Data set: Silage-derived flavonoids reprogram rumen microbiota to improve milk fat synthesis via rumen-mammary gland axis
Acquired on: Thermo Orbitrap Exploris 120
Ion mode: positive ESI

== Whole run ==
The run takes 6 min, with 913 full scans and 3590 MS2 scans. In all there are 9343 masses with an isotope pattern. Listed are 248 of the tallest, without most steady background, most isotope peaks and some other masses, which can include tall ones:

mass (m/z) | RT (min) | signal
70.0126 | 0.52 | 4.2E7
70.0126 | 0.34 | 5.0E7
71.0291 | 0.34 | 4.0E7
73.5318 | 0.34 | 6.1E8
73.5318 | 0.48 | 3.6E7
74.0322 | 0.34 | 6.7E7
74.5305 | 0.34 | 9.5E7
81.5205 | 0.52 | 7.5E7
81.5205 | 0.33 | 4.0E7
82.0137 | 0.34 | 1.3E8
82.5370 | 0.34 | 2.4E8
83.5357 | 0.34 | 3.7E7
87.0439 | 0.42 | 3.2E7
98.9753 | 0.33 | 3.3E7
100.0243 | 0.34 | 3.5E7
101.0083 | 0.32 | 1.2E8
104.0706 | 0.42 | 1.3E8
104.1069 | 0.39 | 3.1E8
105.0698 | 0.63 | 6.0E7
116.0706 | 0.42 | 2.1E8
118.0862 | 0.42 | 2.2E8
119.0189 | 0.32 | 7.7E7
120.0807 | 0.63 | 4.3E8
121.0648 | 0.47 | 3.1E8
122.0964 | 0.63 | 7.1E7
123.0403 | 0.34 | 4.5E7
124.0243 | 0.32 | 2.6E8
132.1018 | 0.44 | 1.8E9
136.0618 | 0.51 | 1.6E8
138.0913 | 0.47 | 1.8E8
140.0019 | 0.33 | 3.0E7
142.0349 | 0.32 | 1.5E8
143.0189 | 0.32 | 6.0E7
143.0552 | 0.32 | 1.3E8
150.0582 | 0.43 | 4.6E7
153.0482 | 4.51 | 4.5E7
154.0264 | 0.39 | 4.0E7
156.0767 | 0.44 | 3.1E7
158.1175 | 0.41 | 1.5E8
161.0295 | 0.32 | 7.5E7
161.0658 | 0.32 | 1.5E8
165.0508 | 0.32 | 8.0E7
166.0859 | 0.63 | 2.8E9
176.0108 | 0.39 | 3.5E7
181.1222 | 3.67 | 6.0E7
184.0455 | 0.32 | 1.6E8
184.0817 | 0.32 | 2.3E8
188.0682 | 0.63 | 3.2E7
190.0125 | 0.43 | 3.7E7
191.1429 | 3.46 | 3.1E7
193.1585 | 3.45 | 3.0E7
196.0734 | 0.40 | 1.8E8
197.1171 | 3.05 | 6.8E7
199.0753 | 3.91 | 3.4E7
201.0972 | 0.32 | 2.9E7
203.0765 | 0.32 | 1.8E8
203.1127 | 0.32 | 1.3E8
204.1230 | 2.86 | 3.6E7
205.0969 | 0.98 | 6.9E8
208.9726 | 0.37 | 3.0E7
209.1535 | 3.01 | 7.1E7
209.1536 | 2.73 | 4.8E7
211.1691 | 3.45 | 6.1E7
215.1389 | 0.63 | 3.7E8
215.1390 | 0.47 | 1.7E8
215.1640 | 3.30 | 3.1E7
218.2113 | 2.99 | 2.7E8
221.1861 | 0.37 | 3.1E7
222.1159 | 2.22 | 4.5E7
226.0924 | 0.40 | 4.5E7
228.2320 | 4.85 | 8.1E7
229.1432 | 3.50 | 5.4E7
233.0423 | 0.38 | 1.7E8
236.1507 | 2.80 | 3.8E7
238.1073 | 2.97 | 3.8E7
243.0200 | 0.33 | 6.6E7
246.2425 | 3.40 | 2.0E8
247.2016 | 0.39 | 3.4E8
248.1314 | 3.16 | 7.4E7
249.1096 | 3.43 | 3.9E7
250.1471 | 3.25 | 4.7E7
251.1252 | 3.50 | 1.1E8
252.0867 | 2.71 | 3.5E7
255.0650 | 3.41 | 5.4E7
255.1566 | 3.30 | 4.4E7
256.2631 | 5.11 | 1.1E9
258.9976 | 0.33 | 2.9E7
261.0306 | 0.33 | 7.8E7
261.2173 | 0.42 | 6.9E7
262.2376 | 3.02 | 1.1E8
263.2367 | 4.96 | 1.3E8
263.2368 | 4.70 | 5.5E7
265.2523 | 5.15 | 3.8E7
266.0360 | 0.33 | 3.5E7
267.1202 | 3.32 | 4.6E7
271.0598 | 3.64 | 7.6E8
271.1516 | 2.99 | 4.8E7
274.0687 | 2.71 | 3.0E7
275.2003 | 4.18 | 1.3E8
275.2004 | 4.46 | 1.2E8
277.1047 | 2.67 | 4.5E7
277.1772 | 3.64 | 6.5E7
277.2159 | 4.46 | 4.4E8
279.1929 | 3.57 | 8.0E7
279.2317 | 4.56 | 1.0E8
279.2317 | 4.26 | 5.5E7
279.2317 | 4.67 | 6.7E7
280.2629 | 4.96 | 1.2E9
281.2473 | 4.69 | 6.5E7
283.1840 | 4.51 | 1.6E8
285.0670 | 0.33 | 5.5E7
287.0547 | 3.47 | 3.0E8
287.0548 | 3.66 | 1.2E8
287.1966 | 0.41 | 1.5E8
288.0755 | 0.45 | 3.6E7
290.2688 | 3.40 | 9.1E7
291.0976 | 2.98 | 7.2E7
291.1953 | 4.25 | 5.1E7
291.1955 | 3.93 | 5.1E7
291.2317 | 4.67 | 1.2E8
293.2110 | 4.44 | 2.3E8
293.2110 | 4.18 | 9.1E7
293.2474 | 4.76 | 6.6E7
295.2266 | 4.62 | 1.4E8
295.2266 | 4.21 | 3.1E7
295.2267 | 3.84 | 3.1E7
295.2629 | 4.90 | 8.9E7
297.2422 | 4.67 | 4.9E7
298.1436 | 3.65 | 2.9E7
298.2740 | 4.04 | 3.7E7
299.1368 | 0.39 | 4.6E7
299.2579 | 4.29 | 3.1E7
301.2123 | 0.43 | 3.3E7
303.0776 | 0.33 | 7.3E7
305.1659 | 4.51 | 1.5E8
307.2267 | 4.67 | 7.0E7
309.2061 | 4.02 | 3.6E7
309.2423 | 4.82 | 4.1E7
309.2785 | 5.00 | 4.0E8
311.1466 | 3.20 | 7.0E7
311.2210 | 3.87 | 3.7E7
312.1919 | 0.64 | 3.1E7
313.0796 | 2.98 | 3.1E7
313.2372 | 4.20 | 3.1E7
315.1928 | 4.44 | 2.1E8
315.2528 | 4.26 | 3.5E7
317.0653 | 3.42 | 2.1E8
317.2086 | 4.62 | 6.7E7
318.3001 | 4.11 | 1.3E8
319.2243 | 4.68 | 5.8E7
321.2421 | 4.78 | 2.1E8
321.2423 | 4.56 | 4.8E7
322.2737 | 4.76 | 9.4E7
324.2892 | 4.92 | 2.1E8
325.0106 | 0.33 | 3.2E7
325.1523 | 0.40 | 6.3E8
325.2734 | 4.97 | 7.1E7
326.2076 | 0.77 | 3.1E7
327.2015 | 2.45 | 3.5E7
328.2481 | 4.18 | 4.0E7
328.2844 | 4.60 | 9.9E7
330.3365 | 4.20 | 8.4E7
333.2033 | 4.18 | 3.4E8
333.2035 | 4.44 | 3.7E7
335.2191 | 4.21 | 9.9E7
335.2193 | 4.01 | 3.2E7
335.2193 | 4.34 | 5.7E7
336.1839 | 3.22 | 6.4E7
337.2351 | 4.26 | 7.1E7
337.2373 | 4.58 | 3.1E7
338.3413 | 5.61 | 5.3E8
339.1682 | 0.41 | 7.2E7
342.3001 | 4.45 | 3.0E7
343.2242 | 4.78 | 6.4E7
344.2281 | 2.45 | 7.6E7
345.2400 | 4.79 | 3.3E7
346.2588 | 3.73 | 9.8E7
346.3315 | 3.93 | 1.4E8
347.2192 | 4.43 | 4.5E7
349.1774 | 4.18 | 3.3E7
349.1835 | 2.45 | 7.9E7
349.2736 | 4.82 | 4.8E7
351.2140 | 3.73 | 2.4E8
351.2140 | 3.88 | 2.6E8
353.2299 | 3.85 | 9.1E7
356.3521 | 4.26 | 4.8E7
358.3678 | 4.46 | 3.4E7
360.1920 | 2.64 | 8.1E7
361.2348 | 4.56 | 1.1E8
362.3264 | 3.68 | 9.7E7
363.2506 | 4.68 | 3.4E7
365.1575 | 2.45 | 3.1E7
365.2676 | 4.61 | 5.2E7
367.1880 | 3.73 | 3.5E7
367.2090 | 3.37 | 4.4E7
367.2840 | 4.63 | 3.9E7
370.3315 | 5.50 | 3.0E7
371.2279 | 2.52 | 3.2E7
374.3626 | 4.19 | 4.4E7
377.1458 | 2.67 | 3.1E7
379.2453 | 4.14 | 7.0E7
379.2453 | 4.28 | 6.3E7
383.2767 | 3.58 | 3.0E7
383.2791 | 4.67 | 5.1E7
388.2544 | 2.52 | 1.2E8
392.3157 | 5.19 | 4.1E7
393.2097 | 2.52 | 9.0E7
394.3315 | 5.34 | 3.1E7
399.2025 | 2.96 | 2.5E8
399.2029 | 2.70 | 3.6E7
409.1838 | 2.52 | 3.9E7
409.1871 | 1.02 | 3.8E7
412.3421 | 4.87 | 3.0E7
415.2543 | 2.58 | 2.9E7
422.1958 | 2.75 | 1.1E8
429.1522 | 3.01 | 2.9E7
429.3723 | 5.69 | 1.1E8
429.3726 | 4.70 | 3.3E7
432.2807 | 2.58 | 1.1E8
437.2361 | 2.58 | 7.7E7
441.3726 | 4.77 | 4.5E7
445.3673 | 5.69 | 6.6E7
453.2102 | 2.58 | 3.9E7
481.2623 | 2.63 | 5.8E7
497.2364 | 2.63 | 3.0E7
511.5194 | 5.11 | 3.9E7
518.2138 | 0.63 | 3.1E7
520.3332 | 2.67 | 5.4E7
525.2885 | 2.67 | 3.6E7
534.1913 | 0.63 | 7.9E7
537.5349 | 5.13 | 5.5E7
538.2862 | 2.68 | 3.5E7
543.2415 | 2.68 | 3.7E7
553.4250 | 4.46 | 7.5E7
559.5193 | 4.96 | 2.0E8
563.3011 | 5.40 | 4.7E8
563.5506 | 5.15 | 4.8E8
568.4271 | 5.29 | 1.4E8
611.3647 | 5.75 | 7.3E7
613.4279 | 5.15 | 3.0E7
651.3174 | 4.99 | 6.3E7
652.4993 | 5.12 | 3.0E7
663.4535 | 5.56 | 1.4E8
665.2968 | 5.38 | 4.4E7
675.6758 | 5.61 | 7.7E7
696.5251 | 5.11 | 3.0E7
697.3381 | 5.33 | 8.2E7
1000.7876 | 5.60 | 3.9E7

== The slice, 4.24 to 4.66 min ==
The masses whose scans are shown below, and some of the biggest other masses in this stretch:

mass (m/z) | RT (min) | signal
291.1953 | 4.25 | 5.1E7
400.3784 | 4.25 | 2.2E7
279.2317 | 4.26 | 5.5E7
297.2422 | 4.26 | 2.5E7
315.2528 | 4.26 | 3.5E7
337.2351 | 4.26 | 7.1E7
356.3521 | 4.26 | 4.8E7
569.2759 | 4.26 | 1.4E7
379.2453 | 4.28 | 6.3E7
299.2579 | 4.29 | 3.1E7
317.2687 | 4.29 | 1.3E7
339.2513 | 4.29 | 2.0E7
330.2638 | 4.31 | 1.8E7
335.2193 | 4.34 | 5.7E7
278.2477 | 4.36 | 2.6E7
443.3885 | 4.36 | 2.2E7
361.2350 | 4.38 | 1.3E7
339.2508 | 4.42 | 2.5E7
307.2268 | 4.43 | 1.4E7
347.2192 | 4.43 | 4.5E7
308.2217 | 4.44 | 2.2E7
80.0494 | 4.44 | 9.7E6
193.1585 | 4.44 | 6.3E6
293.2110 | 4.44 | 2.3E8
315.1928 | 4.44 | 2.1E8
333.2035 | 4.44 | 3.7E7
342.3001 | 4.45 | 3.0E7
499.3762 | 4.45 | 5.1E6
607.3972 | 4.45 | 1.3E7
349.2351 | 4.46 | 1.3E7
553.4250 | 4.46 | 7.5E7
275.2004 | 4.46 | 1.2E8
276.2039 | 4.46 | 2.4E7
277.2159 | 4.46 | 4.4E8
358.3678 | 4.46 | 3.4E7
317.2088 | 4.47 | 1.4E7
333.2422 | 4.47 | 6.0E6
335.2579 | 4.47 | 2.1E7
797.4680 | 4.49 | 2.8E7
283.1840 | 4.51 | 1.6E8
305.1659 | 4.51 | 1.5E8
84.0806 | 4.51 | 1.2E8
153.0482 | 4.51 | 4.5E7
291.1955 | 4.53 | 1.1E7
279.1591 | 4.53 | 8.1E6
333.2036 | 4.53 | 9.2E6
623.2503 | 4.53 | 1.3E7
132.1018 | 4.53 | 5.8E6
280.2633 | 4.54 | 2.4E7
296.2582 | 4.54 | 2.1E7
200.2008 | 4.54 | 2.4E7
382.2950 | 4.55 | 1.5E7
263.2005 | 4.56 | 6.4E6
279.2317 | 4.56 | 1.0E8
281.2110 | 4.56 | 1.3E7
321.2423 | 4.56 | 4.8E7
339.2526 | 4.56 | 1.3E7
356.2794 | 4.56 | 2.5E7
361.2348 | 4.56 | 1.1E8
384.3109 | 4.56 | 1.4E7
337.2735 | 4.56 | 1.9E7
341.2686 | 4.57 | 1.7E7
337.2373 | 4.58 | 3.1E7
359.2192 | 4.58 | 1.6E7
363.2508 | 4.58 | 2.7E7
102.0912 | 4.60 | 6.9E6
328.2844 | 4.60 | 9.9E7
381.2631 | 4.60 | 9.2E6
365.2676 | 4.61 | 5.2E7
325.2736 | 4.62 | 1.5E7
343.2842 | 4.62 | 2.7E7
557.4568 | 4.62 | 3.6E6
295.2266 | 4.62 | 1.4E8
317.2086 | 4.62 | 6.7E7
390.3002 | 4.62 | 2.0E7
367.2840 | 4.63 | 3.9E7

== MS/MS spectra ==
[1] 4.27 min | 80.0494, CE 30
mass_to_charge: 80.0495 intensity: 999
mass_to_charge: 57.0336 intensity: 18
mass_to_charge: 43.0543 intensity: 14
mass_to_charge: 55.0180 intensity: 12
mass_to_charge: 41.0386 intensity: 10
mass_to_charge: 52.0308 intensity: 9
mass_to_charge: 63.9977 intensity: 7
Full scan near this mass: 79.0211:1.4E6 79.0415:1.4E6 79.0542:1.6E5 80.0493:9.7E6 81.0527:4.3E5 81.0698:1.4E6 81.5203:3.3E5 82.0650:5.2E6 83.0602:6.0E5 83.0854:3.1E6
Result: Ion formula probably C5H6N+.

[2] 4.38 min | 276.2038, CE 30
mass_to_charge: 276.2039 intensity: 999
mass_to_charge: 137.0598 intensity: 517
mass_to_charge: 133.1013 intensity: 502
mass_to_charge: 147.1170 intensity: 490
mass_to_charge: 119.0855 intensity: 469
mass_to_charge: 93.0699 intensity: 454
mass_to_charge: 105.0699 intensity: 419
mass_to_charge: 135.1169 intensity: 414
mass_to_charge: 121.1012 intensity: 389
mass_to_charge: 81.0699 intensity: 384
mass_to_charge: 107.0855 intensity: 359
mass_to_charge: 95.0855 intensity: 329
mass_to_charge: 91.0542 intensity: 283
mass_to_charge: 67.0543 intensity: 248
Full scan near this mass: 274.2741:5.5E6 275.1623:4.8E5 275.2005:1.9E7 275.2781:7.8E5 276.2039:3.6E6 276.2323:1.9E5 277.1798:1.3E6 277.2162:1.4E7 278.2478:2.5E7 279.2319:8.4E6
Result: Composition C18H27O2+; not identified further. The selected precursor is its M+1 isotope peak.

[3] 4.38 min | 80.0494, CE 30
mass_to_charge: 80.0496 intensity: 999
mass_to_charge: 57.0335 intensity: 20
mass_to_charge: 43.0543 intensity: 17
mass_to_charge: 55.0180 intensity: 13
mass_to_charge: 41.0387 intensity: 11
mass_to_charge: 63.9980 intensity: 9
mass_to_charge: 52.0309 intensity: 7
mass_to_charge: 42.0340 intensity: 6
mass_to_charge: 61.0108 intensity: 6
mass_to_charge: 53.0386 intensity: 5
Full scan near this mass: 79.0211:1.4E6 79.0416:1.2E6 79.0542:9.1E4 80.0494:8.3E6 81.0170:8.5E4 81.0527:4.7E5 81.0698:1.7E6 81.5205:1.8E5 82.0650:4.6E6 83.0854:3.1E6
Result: Ion formula probably C5H6N+.

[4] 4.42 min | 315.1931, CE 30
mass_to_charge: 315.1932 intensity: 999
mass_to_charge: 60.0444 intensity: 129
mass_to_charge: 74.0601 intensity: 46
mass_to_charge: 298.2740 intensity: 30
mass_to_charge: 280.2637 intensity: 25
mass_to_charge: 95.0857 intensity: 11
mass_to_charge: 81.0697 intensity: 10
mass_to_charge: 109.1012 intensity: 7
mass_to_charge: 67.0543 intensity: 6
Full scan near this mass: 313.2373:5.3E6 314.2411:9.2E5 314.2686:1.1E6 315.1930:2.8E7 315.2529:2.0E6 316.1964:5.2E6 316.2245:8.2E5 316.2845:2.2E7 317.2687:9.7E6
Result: Ion formula probably C18H28NaO3+. This ion alone may not settle the call.

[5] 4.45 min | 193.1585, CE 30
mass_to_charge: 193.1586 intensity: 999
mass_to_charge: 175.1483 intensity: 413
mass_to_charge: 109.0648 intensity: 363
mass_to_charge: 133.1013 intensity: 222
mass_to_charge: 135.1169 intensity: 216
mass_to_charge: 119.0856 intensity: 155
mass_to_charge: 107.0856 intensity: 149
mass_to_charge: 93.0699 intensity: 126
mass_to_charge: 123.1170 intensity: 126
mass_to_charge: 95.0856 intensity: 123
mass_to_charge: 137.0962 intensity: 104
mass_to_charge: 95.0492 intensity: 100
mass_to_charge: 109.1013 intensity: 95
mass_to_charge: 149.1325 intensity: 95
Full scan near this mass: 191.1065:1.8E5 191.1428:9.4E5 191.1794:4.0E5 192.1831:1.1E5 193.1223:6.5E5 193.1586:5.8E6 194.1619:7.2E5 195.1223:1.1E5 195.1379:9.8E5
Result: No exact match. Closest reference: 12-Hydroxy lauric acid, O=C(O)CCCCCCCCCCCO ([M+H-2H2O]+ 181.1587), shifted by +12.0000 (+C). Ion formula C13H21O+. The link is tentative.
Fragment ions: 193.1586 precursor; 175.1483 C13H19+ (loss of H2O); 149.1325 C11H17+ (loss of C2H4O); 137.0962 C9H13O+ (loss of C4H8); 135.1169 C10H15+ (loss of C3H6O); 133.1013 C10H13+ (loss of C3H8O); 123.1170 C9H15+ (loss of C4H6O); 119.0856 C9H11+ (loss of C4H10O); 109.1013 C8H13+ (loss of C5H8O); 109.0648 C7H9O+ (loss of C6H12); 107.0856 C8H11+ (loss of C5H10O); 95.0856 C7H11+ (loss of C6H10O); 95.0492 C6H7O+ (loss of C7H14); 93.0699 C7H9+

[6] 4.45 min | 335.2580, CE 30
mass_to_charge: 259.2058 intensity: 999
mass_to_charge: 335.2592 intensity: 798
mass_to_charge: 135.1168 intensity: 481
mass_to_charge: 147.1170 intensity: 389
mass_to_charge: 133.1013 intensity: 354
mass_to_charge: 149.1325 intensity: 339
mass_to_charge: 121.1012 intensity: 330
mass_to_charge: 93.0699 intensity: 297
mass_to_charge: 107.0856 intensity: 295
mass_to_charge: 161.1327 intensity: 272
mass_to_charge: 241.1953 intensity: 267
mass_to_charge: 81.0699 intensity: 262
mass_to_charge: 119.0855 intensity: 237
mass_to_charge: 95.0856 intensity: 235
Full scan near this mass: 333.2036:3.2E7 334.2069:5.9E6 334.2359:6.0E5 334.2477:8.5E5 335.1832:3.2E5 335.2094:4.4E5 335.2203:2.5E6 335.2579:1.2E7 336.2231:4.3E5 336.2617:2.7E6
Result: Composition C21H35O3+; not identified further.
Fragment ions: 335.2592 precursor; 259.2058 C18H27O+ (loss of C3H8O2); 241.1953 C18H25+; 161.1327 C12H17+; 149.1325 C11H17+; 147.1170 C11H15+; 135.1168 C10H15+; 133.1013 C10H13+; 121.1012 C9H13+; 119.0855 C9H11+; 107.0856 C8H11+; 95.0856 C7H11+; 93.0699 C7H9+; 81.0699 C6H9+

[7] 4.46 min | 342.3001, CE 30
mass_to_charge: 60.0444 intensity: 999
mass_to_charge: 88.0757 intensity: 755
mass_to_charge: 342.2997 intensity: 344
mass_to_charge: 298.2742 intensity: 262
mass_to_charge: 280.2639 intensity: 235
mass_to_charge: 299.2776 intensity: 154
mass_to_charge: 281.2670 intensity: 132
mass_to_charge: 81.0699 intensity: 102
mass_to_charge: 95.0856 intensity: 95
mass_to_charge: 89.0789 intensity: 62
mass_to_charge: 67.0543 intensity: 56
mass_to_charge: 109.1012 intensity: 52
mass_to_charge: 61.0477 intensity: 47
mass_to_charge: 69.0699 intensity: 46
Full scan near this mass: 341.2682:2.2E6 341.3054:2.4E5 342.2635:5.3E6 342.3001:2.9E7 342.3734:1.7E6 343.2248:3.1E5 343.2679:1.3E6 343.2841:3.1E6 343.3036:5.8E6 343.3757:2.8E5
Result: Ion formula probably C20H40NO3+.
Fragment ions: 342.2997 precursor; 298.2742 C18H36NO2+ (loss of C2H4O); 280.2639 C18H34NO+ (loss of C2H6O2); 109.1012 C8H13+; 95.0856 C7H11+; 88.0757 C4H10NO+; 81.0699 C6H9+; 69.0699 C5H9+; 67.0543 C5H7+; 60.0444 C2H6NO+

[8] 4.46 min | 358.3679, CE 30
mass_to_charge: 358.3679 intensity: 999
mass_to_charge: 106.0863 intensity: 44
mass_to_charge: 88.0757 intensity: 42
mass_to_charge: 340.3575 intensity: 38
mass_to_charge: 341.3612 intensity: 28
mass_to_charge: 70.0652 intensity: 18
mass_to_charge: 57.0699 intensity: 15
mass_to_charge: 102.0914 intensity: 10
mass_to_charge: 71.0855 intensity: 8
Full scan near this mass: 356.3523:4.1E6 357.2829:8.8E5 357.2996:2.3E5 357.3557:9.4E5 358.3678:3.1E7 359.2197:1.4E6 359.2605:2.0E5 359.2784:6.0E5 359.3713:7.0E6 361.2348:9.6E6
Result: Composition C22H48NO2+; not identified further.
Fragment ions: 358.3679 precursor; 340.3575 C22H46NO+ (loss of H2O); 71.0855 C5H11+; 57.0699 C4H9+

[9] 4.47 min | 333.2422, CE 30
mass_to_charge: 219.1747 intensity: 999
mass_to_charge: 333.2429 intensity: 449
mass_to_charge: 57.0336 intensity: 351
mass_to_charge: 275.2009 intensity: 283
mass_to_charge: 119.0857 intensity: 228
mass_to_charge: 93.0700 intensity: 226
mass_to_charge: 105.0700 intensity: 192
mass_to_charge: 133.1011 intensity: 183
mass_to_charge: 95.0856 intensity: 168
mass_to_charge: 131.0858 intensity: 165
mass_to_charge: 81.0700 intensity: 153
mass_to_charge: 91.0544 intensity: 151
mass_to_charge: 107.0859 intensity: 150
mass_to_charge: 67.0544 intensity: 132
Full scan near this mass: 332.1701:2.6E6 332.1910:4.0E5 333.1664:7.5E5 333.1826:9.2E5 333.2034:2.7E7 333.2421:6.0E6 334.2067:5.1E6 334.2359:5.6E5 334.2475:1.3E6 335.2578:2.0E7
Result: C21H33O3+; most likely C21H32O3 as [M+H]+. No structure assigned. The spectrum may be mixed.
Fragment ions: 333.2429 precursor; 275.2009 C18H27O2+ (loss of C3H6O); 219.1747 C15H23O+; 133.1011 C10H13+; 131.0858 C10H11+; 119.0857 C9H11+; 107.0859 C8H11+; 105.0700 C8H9+; 95.0856 C7H11+; 93.0700 C7H9+; 91.0544 C7H7+; 81.0700 C6H9+; 67.0544 C5H7+; 57.0336 C3H5O+

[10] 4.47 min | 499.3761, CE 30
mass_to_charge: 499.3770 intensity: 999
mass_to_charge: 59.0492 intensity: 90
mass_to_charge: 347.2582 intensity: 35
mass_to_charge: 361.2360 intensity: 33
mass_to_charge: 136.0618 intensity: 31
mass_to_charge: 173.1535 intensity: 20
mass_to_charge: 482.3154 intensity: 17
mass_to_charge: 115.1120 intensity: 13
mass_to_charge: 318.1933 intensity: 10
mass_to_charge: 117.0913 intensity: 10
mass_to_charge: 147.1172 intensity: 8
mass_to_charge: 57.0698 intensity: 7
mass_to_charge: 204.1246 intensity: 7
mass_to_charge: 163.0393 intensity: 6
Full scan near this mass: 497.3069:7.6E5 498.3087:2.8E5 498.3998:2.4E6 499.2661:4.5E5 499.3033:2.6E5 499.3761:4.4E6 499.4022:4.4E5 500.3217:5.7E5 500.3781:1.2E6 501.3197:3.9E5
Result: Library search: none. Formula candidates: C30H52NaO4+ 0.14. Fragments with one fitting formula: 173.1535 C10H21O2+, 147.1172 C11H15+, 136.0618 C5H6N5+, 117.0913 C6H13O2+, 115.1120 C7H15O+, 59.0492 C3H7O+, 57.0698 C4H9+. Possible markers: 136.0618 (protonated adenine).

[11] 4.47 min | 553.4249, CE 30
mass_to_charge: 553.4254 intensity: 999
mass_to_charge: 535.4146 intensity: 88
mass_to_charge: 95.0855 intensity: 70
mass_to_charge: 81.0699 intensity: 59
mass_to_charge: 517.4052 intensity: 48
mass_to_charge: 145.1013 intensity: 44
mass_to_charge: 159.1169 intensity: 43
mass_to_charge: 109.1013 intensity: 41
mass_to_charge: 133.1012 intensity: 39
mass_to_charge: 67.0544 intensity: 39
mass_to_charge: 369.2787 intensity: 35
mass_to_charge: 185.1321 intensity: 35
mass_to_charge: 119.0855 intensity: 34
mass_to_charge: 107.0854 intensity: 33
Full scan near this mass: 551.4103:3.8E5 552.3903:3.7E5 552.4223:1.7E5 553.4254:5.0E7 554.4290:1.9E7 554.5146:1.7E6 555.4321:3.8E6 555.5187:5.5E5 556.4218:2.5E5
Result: Ion formula probably C36H57O4+.
Fragment ions: 553.4254 precursor; 535.4146 C36H55O3+ (loss of H2O); 517.4052 C36H53O2+ (loss of 2 H2O); 369.2787 C25H37O2+; 185.1321 C14H17+; 159.1169 C12H15+; 145.1013 C11H13+; 133.1012 C10H13+; 119.0855 C9H11+; 109.1013 C8H13+; 107.0854 C8H11+; 95.0855 C7H11+; 81.0699 C6H9+; 67.0544 C5H7+

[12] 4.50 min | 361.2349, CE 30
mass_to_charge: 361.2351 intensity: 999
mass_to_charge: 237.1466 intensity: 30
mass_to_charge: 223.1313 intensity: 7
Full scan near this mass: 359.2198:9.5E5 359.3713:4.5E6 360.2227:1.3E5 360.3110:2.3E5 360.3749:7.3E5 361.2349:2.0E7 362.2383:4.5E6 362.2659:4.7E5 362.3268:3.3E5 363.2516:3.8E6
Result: Ion formula probably C20H34NaO4+. This scan alone may not settle the call.
Ranked candidates for C20H34O4 [M+Na]+: 0.20 CC(C)CCCOC(=O)C1CCCCC1C(=O)OC1CCCCC1; 0.80 none of these
Fragment ions: 361.2351 precursor; 237.1466 C12H22NaO3+; 223.1313 C11H20NaO3+

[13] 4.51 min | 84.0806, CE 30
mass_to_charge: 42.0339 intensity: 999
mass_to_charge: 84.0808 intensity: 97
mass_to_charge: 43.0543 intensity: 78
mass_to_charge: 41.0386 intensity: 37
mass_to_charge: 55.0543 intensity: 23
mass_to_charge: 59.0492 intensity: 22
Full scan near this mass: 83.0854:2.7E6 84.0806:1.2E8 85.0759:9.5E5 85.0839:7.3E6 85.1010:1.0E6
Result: Composition C5H10N+; not identified further. Likely class: Organonitrogen compounds.
Fragment ions: 84.0808 precursor; 43.0543 C3H7+ (loss of C2H3N); 42.0339 C2H4N+ (loss of C3H6)

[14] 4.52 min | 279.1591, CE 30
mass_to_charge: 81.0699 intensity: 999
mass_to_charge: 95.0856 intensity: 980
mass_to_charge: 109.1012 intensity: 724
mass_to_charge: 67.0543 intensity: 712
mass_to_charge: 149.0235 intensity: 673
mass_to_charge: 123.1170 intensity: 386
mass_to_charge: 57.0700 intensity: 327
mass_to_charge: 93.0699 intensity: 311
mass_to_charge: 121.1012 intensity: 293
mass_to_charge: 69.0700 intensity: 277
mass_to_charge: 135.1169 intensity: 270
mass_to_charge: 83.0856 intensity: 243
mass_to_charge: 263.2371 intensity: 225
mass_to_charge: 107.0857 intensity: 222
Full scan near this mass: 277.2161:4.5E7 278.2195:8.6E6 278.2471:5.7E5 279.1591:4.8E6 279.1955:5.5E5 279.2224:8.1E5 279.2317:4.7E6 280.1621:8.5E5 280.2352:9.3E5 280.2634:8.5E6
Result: C16H23O4+; most likely C16H22O4 as [M+H]+. No structure assigned.
Fragment ions: 149.0235 C8H5O3+; 135.1169 C10H15+; 123.1170 C9H15+; 121.1012 C9H13+; 109.1012 C8H13+; 107.0857 C8H11+; 95.0856 C7H11+; 93.0699 C7H9+; 83.0856 C6H11+; 81.0699 C6H9+; 69.0700 C5H9+; 67.0543 C5H7+; 57.0700 C4H9+

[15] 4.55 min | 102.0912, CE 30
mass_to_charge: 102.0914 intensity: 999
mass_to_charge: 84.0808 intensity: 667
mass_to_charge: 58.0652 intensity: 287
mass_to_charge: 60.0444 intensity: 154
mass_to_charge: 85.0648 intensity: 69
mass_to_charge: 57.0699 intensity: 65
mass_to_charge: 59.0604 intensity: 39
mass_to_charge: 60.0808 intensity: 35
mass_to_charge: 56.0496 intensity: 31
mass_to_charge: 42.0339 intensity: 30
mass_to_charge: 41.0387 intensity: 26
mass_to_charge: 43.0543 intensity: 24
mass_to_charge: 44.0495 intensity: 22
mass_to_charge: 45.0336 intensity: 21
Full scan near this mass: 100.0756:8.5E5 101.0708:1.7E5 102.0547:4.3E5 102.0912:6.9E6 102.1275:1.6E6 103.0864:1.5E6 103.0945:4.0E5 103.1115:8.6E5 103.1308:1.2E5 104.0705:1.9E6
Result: Composition C5H12NO+; not identified further. Possibly formed in the source.
Fragment ions: 102.0914 precursor; 85.0648 C5H9O+ (loss of NH3); 84.0808 C5H10N+ (loss of H2O); 60.0808 C3H10N+ (loss of C2H2O); 60.0444 C2H6NO+ (loss of C3H6); 58.0652 C3H8N+ (loss of C2H4O); 57.0699 C4H9+ (loss of CH3NO); 56.0496 C3H6N+ (loss of C2H6O); 42.0339 C2H4N+ (loss of C3H8O)

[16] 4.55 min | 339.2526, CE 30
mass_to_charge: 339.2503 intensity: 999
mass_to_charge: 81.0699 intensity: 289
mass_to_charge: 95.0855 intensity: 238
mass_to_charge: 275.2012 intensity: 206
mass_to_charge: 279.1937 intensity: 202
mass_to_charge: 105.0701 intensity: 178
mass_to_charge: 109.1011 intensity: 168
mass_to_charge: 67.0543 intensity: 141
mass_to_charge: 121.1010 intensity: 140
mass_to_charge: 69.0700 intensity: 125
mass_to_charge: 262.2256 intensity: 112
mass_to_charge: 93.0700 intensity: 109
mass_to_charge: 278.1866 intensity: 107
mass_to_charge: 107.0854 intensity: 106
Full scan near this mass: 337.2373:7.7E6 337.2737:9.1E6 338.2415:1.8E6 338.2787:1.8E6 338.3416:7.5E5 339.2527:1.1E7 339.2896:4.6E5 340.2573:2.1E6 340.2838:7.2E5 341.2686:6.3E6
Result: Elutes with scan 12, and together they fit one molecule, C20H34O4, as [M+Na]+ there and [M+H]+ here. [M+H]+ of C20H34O4. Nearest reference: FA 20:3;O2; the fit is partial.
Fragment ions: 339.2503 precursor; 121.1010 C9H13+; 109.1011 C8H13+; 107.0854 C8H11+; 105.0701 C8H9+; 95.0855 C7H11+; 93.0700 C7H9+; 81.0699 C6H9+; 69.0700 C5H9+; 67.0543 C5H7+

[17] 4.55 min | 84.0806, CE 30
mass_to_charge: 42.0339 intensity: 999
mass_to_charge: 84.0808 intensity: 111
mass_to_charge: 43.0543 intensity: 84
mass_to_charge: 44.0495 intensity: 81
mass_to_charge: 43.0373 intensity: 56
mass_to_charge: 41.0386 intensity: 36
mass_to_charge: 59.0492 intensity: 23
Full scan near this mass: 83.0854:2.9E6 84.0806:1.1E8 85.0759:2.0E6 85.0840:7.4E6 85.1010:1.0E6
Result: Composition C5H10N+; not identified further.
Fragment ions: 84.0808 precursor; 44.0495 C2H6N+ (loss of C3H4); 43.0543 C3H7+ (loss of C2H3N); 42.0339 C2H4N+ (loss of C3H6)

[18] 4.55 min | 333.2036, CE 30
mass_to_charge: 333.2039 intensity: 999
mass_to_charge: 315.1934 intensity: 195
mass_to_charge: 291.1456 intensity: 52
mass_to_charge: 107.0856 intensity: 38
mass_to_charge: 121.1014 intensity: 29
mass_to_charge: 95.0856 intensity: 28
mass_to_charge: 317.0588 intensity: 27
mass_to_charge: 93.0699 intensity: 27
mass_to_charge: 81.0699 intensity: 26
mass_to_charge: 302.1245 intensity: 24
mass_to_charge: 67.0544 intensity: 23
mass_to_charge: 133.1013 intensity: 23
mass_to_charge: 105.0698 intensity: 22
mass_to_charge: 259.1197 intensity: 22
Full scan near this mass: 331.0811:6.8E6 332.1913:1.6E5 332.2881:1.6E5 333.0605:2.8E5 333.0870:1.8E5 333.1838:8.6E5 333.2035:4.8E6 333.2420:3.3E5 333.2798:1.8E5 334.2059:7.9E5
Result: C18H30NaO4+; most likely C18H30O4 as [M+Na]+. No structure assigned.
Fragment ions: 333.2039 precursor; 315.1934 C18H28NaO3+ (loss of H2O); 133.1013 C10H13+; 121.1014 C9H13+; 107.0856 C8H11+; 105.0698 C8H9+; 95.0856 C7H11+; 93.0699 C7H9+; 81.0699 C6H9+; 67.0544 C5H7+

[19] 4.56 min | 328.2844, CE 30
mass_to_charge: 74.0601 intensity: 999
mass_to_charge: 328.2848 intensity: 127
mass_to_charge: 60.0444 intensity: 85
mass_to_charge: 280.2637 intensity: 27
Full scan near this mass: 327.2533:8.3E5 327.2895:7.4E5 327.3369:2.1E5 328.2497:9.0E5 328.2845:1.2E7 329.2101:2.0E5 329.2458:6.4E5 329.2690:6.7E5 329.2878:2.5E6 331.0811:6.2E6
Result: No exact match. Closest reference: 3-hydroxyhexadecanoyl serine, CCCCCCCCCCCCCC(O)CC(=O)NC(CO)C(=O)O ([M+H]+ 360.2744), shifted by -31.9898 (-O2). Likely C19H37NO3, observed as [M+H]+. Most simply two oxygens fewer, position undetermined. Treat the relationship as a lead only.
Fragment ions: 328.2848 precursor; 74.0601 C3H8NO+; 60.0444 C2H6NO+

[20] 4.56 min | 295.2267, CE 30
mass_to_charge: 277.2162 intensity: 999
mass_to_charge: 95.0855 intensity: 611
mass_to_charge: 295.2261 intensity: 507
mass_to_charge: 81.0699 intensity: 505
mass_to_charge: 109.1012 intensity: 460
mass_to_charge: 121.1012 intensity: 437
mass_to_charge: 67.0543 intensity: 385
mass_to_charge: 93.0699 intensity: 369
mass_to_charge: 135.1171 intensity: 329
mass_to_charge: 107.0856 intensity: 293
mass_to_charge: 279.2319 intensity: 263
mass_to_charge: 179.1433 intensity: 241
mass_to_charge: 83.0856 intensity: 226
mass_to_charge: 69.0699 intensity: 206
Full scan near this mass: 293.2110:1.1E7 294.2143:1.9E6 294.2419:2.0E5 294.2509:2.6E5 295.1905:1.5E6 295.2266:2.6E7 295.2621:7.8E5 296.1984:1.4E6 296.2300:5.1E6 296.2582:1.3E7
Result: Composition C18H31O3+; not identified further.
Fragment ions: 295.2261 precursor; 277.2162 C18H29O2+ (loss of H2O); 179.1433 C12H19O+; 135.1171 C10H15+; 121.1012 C9H13+; 109.1012 C8H13+; 107.0856 C8H11+; 95.0855 C7H11+; 93.0699 C7H9+; 83.0856 C6H11+; 81.0699 C6H9+; 69.0699 C5H9+; 67.0543 C5H7+

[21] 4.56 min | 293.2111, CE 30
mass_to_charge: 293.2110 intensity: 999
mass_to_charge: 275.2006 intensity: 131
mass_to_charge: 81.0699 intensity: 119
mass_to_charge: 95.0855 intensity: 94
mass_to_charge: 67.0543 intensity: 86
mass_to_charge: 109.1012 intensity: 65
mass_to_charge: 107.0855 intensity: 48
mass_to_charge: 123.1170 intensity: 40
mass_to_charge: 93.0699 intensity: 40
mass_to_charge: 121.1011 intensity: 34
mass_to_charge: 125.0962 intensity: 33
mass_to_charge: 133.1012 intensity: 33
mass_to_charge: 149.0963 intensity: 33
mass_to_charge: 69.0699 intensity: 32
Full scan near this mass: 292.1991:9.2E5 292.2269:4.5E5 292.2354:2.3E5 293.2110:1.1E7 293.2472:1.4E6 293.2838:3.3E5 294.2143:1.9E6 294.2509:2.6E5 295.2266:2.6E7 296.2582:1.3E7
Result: Comes out with scan 4, and together they fit one molecule, C18H28O3, as [M+Na]+ there and [M+H]+ here. That would make the ion C18H29O3+.
Fragment ions: 293.2110 precursor; 275.2006 C18H27O2+ (loss of H2O); 149.0963 C10H13O+; 133.1012 C10H13+; 125.0962 C8H13O+; 123.1170 C9H15+; 121.1011 C9H13+; 109.1012 C8H13+; 107.0855 C8H11+; 95.0855 C7H11+; 93.0699 C7H9+; 81.0699 C6H9+; 69.0699 C5H9+; 67.0543 C5H7+

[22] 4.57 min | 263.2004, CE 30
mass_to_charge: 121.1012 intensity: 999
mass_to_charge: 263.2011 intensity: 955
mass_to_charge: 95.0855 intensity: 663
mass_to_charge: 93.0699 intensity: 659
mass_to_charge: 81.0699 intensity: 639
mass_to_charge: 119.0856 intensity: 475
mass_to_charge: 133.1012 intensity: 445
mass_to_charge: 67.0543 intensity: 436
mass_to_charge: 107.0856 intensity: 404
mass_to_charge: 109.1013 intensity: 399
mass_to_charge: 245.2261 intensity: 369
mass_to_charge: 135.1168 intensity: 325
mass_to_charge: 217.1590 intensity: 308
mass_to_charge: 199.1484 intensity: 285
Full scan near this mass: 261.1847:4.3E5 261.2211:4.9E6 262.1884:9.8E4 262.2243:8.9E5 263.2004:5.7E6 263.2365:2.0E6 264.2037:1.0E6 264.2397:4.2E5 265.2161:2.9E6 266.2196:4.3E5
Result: Composition C17H27O2+; not identified further.
Fragment ions: 263.2011 precursor; 217.1590 C15H21O+ (loss of C2H6O); 199.1484 C15H19+; 135.1168 C10H15+; 133.1012 C10H13+; 121.1012 C9H13+; 119.0856 C9H11+; 109.1013 C8H13+; 107.0856 C8H11+; 95.0855 C7H11+; 93.0699 C7H9+; 81.0699 C6H9+; 67.0543 C5H7+

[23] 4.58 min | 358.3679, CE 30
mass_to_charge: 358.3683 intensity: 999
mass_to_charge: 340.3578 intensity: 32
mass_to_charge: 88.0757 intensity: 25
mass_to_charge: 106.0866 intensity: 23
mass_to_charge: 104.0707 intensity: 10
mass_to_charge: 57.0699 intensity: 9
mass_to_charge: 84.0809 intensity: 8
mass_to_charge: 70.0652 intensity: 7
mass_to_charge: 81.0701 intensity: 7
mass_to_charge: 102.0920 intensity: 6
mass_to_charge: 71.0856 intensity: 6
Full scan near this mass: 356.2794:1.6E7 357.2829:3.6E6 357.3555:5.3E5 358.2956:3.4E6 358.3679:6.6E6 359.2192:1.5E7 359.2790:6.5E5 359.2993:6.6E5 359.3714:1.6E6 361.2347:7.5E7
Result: Composition C22H48NO2+; not identified further.
Fragment ions: 358.3683 precursor; 340.3578 C22H46NO+ (loss of H2O); 81.0701 C6H9+; 71.0856 C5H11+; 57.0699 C4H9+

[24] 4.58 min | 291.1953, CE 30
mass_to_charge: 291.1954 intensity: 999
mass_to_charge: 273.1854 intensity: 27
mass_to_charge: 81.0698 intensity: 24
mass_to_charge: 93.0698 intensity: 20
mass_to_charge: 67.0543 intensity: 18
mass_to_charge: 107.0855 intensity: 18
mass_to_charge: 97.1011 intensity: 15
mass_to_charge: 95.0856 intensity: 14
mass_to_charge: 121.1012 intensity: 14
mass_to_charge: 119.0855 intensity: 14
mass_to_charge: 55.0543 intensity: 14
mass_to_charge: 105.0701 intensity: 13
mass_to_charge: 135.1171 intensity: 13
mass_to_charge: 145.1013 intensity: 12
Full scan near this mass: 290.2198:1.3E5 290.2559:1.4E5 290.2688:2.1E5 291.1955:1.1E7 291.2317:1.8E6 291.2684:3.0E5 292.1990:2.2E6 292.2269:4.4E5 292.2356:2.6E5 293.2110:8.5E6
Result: Composition C18H27O3+; not identified further. Possibly formed in the source.
Fragment ions: 291.1954 precursor; 273.1854 C18H25O2+ (loss of H2O); 145.1013 C11H13+; 135.1171 C10H15+; 121.1012 C9H13+; 119.0855 C9H11+; 107.0855 C8H11+; 105.0701 C8H9+; 97.1011 C7H13+; 95.0856 C7H11+; 93.0698 C7H9+; 81.0698 C6H9+; 67.0543 C5H7+; 55.0543 C4H7+

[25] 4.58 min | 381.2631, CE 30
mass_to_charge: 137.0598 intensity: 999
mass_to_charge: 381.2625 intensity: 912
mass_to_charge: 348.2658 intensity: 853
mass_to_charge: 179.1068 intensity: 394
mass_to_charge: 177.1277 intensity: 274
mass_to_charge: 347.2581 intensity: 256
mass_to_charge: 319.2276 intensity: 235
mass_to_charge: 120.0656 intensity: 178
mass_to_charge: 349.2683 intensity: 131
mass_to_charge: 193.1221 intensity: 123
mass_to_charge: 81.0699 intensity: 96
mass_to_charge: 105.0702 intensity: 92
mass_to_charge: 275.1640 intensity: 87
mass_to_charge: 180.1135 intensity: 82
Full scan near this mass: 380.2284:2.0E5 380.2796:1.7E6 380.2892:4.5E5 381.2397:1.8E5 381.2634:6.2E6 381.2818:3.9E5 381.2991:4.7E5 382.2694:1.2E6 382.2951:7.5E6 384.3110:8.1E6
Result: Ion formula probably C22H37O5+. This ion alone may not settle the call.
Fragment ions: 381.2625 precursor; 319.2276 C20H31O3+ (loss of C2H6O2); 193.1221 C12H17O2+; 179.1068 C11H15O2+; 177.1277 C12H17O+; 137.0598 C8H9O2+; 105.0702 C8H9+; 81.0699 C6H9+

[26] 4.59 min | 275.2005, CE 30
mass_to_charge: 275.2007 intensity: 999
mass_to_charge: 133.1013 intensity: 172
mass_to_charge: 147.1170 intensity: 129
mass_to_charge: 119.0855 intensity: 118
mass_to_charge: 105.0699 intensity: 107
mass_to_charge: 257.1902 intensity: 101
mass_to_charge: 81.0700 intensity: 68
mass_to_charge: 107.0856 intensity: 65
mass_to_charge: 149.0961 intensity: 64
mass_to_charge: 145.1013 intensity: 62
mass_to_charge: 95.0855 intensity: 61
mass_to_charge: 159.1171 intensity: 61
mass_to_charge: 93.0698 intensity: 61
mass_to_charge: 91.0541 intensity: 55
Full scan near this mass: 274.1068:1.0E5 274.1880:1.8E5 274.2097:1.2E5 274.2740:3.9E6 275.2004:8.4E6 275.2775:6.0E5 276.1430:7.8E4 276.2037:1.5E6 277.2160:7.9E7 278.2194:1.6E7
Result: Composition C18H27O2+; not identified further.
Fragment ions: 275.2007 precursor; 257.1902 C18H25O+ (loss of H2O); 159.1171 C12H15+; 149.0961 C10H13O+; 147.1170 C11H15+; 145.1013 C11H13+; 133.1013 C10H13+; 119.0855 C9H11+; 107.0856 C8H11+; 105.0699 C8H9+; 95.0855 C7H11+; 93.0698 C7H9+; 91.0541 C7H7+; 81.0700 C6H9+

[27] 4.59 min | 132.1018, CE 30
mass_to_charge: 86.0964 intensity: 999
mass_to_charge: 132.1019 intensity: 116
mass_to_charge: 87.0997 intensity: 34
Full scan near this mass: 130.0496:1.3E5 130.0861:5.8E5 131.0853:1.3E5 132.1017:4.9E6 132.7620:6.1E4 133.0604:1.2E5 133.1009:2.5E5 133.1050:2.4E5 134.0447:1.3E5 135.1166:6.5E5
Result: Composition C6H14NO2+; not identified further. Likely class: Carboxylic acids and derivatives.
Fragment ions: 132.1019 precursor; 86.0964 C5H12N+ (loss of CH2O2)

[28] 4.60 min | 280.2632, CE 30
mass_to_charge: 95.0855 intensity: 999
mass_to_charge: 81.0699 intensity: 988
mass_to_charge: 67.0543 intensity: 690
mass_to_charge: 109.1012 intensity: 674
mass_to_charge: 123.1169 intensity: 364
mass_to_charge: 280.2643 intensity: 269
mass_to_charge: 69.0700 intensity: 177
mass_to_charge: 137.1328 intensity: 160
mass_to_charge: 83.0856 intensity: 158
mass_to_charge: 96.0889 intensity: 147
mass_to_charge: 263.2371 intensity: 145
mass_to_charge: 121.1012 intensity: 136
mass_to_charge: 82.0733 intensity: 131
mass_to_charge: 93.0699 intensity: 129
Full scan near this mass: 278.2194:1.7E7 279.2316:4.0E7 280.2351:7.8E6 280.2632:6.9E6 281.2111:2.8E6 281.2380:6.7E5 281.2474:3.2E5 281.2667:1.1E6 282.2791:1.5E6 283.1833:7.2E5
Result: Composition C18H34NO+; not identified further.
Fragment ions: 280.2643 precursor; 263.2371 C18H31O+ (loss of NH3); 137.1328 C10H17+; 123.1169 C9H15+; 121.1012 C9H13+; 109.1012 C8H13+; 95.0855 C7H11+; 93.0699 C7H9+; 83.0856 C6H11+; 81.0699 C6H9+; 69.0700 C5H9+; 67.0543 C5H7+

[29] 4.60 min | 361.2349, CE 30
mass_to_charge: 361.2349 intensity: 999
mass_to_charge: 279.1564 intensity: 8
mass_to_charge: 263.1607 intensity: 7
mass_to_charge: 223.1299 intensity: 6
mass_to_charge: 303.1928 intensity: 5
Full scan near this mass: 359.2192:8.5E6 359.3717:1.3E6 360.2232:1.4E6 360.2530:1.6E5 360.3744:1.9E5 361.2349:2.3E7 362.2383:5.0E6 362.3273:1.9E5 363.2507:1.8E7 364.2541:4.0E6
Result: Elutes with scan 16, and the two masses fit one molecule, C20H34O4, as [M+H]+ there and [M+Na]+ here. So this ion is probably C20H34NaO4+.
Ranked candidates for C20H34O4 [M+Na]+: 0.24 CC(C)CCCOC(=O)C1CCCCC1C(=O)OC1CCCCC1; 0.76 none of these
Fragment ions: 361.2349 precursor; 303.1928 C17H28NaO3+ (loss of C3H6O); 279.1564 C14H24NaO4+ (loss of C6H10); 223.1299 C11H20NaO3+

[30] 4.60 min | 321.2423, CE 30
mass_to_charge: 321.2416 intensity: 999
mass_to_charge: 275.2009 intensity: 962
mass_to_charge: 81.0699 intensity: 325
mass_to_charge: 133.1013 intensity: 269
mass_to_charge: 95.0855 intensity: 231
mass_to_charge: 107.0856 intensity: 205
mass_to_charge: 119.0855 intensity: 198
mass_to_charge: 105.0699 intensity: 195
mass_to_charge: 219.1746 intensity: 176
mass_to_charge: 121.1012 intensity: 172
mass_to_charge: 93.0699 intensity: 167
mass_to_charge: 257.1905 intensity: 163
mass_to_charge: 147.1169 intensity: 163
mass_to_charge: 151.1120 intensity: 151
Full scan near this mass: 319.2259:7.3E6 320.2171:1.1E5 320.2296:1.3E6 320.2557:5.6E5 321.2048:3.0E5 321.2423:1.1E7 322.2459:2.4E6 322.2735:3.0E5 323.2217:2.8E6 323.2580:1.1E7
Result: Comes out with scan 16, and together they fit one molecule, C20H34O4, as [M+H]+ there and [M+H-H2O]+ here. That would make the ion C20H33O3+.
Fragment ions: 321.2416 precursor; 275.2009 C18H27O2+ (loss of C2H6O); 257.1905 C18H25O+; 219.1746 C15H23O+; 151.1120 C10H15O+; 147.1169 C11H15+; 133.1013 C10H13+; 121.1012 C9H13+; 119.0855 C9H11+; 107.0856 C8H11+; 105.0699 C8H9+; 95.0855 C7H11+; 93.0699 C7H9+; 81.0699 C6H9+

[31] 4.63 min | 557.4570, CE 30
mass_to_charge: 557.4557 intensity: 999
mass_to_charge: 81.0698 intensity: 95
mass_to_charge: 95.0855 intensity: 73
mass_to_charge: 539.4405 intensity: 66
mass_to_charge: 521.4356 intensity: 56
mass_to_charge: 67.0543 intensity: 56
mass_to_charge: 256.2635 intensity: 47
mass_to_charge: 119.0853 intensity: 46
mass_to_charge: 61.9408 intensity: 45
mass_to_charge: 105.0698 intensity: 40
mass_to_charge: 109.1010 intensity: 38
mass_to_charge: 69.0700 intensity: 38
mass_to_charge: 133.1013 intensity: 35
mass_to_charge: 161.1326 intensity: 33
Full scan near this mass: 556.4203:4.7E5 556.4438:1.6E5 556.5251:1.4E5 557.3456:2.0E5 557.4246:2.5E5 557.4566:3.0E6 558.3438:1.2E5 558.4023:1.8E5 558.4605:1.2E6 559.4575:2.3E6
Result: Ion formula probably C36H61O4+.
Fragment ions: 557.4557 precursor; 521.4356 C36H57O2+ (loss of 2 H2O); 161.1326 C12H17+; 133.1013 C10H13+; 119.0853 C9H11+; 109.1010 C8H13+; 105.0698 C8H9+; 95.0855 C7H11+; 81.0698 C6H9+; 69.0700 C5H9+; 67.0543 C5H7+

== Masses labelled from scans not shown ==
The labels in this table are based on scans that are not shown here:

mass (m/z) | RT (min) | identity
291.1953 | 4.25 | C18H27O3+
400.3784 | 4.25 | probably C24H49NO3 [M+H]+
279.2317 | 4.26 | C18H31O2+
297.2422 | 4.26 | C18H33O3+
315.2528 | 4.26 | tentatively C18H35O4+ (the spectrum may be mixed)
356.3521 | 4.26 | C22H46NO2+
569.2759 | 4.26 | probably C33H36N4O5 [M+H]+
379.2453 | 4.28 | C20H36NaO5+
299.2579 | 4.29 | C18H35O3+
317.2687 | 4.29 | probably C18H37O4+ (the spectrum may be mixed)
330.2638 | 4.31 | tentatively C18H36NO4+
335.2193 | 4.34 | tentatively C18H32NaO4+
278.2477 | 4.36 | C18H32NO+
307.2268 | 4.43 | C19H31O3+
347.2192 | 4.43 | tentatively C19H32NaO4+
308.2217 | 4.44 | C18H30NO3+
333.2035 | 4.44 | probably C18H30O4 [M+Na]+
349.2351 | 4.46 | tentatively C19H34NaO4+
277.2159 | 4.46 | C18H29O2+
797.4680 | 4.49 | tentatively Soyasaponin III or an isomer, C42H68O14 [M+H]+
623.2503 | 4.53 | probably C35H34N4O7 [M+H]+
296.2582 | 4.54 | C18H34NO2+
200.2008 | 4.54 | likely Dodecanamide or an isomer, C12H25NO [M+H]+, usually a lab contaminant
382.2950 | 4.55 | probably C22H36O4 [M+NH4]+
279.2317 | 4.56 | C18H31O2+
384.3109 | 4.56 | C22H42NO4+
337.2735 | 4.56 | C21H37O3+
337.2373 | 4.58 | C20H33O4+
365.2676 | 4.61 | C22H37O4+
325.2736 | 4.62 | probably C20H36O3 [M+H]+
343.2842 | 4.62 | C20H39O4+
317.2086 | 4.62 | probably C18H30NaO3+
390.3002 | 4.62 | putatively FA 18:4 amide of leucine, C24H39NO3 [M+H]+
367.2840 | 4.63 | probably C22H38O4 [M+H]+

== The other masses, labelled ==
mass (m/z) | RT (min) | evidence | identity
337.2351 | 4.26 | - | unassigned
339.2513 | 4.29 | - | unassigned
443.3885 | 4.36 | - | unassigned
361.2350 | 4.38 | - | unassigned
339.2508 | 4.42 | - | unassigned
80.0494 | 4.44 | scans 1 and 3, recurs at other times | tentatively C5H6N+ (perhaps background, or a peak's tail)
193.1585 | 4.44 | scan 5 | C13H21O+
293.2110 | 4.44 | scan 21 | C18H29O3+, which with 315.1928 and 607.3972 fits [M+H]+ of C18H28O3
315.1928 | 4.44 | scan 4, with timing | probably [M+Na]+ of the molecule that gives 293.2110 (C18H28O3)
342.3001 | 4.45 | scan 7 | tentatively C20H40NO3+
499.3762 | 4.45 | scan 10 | unassigned
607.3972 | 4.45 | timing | probably [2M+Na]+ of the molecule that gives 293.2110 (C18H28O3)
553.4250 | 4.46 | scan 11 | tentatively C36H57O4+
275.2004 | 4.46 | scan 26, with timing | probably [M+H-2H2O]+ of the molecule that gives 333.2035 (C18H30O4)
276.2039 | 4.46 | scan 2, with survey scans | probably an isotope peak of 275.2004
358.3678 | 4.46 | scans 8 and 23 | C22H48NO2+
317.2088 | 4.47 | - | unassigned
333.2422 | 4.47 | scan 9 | probably C21H32O3 [M+H]+ (the spectrum may be mixed)
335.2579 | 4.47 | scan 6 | C21H35O3+
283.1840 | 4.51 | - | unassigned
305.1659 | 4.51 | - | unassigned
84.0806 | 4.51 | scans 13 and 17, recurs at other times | C5H10N+ (perhaps background, or a peak's tail)
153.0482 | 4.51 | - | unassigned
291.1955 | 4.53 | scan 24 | C18H27O3+
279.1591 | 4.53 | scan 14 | probably C16H22O4 [M+H]+
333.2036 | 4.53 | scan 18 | probably C18H30O4 [M+Na]+
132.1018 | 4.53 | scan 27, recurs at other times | C6H14NO2+ (perhaps background, or a peak's tail)
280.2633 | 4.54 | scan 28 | C18H34NO+
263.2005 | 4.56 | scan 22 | C17H27O2+
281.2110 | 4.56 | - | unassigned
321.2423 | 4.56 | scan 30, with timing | probably [M+H-H2O]+ of the molecule that gives 339.2526 (tentatively FA 20:3;O2 or an isomer)
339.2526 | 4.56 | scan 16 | tentatively FA 20:3;O2 or an isomer, C20H34O4 [M+H]+
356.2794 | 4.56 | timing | probably [M+NH4]+ of the molecule that gives 339.2526 (tentatively FA 20:3;O2 or an isomer)
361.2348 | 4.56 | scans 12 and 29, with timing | probably [M+Na]+ of the molecule that gives 339.2526 (tentatively FA 20:3;O2 or an isomer)
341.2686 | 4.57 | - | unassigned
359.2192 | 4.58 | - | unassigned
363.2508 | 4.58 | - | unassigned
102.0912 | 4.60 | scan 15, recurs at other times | C5H12NO+ (perhaps background, or a peak's tail)
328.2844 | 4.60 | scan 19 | probably C19H37NO3 [M+H]+
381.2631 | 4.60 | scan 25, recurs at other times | tentatively C22H37O5+ (perhaps background, or a peak's tail)
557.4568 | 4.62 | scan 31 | tentatively C36H61O4+
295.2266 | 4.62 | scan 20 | C18H31O3+

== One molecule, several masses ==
- At 4.44 min, 2 masses probably come from one molecule, C18H30O4: 333.2035 [M+Na]+ and 275.2004 [M+H-2H2O]+.
- At 4.44 min, 3 masses probably come from one molecule, C18H28O3: 293.2110 [M+H]+, 315.1928 [M+Na]+ and 607.3972 [2M+Na]+.
- At 4.56 min, 4 masses probably come from one molecule, tentatively FA 20:3;O2 or an isomer (C20H34O4): 339.2526 [M+H]+, 361.2348 [M+Na]+, 356.2794 [M+NH4]+ and 321.2423 [M+H-H2O]+.